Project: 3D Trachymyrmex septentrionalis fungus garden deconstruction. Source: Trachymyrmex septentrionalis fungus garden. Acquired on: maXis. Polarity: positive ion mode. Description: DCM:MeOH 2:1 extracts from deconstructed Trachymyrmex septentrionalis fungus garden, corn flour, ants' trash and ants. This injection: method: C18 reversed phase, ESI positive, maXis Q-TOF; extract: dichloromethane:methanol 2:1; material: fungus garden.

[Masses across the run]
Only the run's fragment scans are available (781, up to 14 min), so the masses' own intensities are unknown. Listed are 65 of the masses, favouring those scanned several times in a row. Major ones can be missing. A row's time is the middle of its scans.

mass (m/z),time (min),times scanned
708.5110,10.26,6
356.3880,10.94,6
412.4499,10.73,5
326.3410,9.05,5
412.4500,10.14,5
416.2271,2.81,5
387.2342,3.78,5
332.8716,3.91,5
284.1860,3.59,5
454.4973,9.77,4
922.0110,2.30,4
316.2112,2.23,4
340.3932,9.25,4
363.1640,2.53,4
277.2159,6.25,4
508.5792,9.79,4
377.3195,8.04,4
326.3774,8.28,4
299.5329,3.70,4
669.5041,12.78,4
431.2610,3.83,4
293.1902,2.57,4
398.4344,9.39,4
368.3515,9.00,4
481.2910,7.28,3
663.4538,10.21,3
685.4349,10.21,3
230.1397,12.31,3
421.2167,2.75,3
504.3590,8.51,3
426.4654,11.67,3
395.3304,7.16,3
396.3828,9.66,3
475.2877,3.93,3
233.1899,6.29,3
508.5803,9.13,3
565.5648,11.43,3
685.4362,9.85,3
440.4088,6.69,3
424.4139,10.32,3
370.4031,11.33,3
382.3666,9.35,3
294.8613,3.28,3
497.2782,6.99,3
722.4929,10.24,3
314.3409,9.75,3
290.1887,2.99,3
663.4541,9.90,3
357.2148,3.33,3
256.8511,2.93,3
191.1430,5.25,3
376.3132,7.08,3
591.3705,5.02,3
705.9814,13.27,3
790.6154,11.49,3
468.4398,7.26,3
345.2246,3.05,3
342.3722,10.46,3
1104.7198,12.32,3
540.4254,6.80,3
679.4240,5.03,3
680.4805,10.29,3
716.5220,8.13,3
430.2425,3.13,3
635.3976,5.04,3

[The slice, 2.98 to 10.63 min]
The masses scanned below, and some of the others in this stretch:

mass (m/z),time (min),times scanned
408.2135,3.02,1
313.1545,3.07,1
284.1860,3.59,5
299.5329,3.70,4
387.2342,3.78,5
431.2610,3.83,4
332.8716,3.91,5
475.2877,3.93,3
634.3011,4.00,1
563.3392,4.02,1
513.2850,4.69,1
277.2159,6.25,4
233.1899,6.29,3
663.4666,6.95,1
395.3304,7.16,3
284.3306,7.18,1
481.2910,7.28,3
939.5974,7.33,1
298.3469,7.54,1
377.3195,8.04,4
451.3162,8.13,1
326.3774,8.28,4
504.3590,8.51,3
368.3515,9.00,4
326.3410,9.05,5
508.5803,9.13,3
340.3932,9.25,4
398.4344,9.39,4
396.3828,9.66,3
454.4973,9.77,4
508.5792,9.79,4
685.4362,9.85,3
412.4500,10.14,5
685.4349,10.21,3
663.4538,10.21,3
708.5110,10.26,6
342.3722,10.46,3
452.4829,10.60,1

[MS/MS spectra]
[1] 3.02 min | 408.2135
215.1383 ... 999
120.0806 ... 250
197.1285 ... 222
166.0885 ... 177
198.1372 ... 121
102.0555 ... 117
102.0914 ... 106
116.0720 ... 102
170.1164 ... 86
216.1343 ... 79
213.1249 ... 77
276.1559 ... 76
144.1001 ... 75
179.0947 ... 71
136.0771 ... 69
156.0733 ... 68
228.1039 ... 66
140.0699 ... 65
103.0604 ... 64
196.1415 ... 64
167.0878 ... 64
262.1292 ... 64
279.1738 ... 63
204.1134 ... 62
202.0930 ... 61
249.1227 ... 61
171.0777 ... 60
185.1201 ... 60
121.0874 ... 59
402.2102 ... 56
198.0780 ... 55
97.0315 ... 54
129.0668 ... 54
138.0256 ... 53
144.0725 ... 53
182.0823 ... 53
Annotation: Ion formula C20H30N3O6+; adduct and structure open.

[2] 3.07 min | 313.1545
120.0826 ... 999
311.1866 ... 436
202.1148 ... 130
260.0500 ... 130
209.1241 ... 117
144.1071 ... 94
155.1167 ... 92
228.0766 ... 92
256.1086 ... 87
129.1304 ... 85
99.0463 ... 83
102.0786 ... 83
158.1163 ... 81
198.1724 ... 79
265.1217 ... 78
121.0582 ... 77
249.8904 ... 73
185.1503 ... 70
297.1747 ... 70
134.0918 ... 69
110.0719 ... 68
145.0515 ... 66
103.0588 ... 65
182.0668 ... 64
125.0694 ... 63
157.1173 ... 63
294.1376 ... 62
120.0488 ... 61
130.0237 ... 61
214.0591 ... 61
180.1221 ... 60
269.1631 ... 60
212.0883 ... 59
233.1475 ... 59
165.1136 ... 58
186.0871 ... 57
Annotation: Likely formula C18H20N2O3 ([M+H]+, ion C18H21N2O3+). Much of the strong signal is not assigned to this ion.

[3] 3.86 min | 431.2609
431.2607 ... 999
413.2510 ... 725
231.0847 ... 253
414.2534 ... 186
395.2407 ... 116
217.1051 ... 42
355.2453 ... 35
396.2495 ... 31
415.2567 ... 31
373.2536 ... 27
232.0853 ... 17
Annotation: Likely formula C20H40O8 ([M+Na]+, ion C20H40NaO8+). A better scan would help confirm this.
Peak formulas, by exact mass: 431.2607: precursor; 413.2510: C20H38NaO7+ (loss of H2O); 355.2453: C18H36NaO5+ (loss of C2H4O3); 231.0847: C8H16NaO6+; 217.1051: C8H18NaO5+

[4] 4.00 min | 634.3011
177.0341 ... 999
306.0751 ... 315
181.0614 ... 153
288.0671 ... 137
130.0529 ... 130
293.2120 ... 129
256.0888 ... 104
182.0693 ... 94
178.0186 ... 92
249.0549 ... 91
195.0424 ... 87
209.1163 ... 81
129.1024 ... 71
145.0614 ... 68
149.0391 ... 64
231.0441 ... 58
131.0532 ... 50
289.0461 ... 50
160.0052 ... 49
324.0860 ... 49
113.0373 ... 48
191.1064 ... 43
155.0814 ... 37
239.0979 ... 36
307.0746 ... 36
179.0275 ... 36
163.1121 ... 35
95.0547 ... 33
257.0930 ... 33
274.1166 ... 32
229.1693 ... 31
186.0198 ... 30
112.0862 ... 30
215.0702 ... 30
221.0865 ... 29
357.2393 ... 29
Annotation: Best ion formula, uncertain: C28H48N3O11S+. A better scan would help confirm this.
Peak formulas, by exact mass: 293.2120: C18H29O3+; 289.0461: C13H9N2O6+; 256.0888: C17H10N3+; 191.1064: C12H15O2+; 181.0614: C8H9N2O3+; 178.0186: C5H8NO4S+; 145.0614: C5H9N2O3+; 131.0532: C6H11OS+; 130.0529: C8H6N2+•; 129.1024: C6H13N2O+

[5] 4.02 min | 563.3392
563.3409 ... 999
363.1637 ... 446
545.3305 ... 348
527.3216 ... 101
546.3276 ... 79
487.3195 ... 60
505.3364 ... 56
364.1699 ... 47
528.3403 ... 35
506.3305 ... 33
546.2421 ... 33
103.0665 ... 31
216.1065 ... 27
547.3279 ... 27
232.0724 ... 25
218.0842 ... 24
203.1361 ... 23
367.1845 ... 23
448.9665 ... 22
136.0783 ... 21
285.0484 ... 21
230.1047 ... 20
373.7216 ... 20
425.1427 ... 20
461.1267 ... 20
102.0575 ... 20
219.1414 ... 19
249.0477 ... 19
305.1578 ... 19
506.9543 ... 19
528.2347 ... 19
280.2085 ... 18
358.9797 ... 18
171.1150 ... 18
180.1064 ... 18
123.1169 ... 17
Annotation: Precursor loses H2O to 545.3305, 2 H2O to 527.3216.

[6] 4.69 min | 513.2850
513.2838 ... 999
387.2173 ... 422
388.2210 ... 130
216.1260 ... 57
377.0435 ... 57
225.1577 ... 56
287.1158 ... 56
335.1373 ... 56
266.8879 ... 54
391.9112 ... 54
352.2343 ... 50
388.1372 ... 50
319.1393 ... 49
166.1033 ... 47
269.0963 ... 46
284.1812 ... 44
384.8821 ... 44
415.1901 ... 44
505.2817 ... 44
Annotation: Best ion formula, uncertain: C28H42NaO7+. A better scan would help confirm this.

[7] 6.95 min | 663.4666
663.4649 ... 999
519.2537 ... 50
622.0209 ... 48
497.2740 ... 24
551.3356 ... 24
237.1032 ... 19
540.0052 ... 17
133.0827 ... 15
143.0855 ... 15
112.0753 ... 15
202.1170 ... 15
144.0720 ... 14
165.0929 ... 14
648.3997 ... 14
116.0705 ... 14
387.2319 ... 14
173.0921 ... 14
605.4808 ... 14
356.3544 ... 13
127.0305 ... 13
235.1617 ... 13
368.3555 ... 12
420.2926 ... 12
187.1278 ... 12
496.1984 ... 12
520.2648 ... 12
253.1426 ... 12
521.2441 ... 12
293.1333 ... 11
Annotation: Low-mass fragments fit 173.0921 C7H13N2O3+, 143.0855 C11H11+, 116.0705 C5H10NO2+.

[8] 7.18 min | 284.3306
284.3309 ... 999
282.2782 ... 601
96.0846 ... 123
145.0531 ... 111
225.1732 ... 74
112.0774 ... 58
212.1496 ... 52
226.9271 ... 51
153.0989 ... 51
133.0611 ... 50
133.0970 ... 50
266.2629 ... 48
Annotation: Best ion formula, uncertain: C19H42N+.

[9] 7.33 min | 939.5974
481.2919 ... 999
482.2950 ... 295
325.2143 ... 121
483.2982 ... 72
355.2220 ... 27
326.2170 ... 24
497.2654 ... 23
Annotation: Best ion formula, uncertain: C56H84NaO10+. Another ion of the same compound would help confirm this.
Peak formulas, by exact mass: 325.2143: C20H30NaO2+

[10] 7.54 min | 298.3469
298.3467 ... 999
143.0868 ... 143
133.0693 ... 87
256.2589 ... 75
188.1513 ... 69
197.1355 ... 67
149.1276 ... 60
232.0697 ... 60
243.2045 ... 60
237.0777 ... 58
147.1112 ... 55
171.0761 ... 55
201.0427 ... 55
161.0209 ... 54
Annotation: Ion formula C20H44N+; adduct and structure open.

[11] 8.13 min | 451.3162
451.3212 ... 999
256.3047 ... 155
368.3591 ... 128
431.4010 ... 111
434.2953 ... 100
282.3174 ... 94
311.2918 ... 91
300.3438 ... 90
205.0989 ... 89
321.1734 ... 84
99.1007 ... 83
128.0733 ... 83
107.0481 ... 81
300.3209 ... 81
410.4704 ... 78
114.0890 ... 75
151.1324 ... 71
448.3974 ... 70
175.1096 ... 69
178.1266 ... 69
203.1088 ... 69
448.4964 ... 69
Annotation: Ion formula C28H44NaO3+; adduct and structure open. Another ion of the same compound would help confirm this.

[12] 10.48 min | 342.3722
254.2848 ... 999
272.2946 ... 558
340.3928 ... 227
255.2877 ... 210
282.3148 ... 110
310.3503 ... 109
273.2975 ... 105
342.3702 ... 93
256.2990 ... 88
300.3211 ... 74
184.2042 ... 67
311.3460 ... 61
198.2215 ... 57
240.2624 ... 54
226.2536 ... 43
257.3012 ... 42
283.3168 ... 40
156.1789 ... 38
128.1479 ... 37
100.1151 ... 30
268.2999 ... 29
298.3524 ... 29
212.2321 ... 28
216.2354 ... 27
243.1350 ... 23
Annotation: Candidate ion formulas, none certain: C22H48NO+, score 0.48.

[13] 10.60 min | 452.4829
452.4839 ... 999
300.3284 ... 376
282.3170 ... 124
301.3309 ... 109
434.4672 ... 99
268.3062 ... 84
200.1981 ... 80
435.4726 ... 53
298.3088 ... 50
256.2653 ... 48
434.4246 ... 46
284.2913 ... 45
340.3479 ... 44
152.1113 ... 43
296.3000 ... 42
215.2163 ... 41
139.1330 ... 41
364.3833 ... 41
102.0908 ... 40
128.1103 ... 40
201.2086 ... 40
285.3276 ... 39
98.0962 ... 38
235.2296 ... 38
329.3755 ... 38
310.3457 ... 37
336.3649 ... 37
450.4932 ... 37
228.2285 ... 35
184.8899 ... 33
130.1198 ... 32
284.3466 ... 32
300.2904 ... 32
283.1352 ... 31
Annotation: Best ion formula, uncertain: C30H62NO+.

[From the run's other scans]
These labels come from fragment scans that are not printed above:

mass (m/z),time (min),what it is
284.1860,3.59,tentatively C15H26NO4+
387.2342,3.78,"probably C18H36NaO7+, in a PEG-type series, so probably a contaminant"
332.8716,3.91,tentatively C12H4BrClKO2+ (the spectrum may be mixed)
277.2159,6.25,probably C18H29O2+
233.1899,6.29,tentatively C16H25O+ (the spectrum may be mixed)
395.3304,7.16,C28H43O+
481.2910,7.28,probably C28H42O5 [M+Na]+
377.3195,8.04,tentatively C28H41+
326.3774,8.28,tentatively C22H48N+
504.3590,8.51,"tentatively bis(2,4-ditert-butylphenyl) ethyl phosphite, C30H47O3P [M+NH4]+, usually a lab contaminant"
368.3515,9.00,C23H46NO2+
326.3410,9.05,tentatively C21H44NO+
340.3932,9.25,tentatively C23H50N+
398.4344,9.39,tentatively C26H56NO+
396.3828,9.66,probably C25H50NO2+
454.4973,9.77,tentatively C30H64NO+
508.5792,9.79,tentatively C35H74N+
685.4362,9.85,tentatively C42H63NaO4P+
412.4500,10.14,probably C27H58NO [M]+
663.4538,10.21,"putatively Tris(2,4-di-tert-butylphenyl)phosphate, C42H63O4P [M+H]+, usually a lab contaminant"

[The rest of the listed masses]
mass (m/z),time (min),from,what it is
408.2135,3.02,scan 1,probably C20H30N3O6+
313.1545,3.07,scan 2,probably C18H20N2O3 [M+H]+ (the spectrum may be mixed)
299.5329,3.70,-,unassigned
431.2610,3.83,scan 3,"probably C20H40O8 [M+Na]+, in a PEG-type series, so probably a contaminant"
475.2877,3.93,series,"probably an ethoxylated polymer, in a series 44.026 Da apart in neutral mass"
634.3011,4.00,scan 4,tentatively C28H48N3O11S+
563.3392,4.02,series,"probably an ethoxylated polymer, in a series 44.026 Da apart in neutral mass"
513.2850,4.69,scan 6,tentatively C28H42NaO7+
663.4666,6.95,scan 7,unassigned
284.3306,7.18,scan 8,tentatively C19H42N+
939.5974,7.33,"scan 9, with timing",probably [2M+Na]+ of the molecule that gives 481.2910 (C28H42O5)
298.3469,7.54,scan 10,probably C20H44N+
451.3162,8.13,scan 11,probably C28H44NaO3+
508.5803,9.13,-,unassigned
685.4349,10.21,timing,"probably [M+Na]+ of the molecule that gives 663.4538 (putatively Tris(2,4-di-tert-butylphenyl)phosphate), usually a lab contaminant"
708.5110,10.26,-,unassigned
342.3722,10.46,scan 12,unassigned
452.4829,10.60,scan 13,tentatively C30H62NO+

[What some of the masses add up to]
- At 7.28 min, 2 masses probably come from one molecule, C28H42O5: 481.2910 [M+Na]+ and 939.5974 [2M+Na]+.
- At 10.21 min, 2 masses probably come from one molecule, putatively Tris(2,4-di-tert-butylphenyl)phosphate (C42H63O4P), usually a lab contaminant: 663.4538 [M+H]+ and 685.4349 [M+Na]+.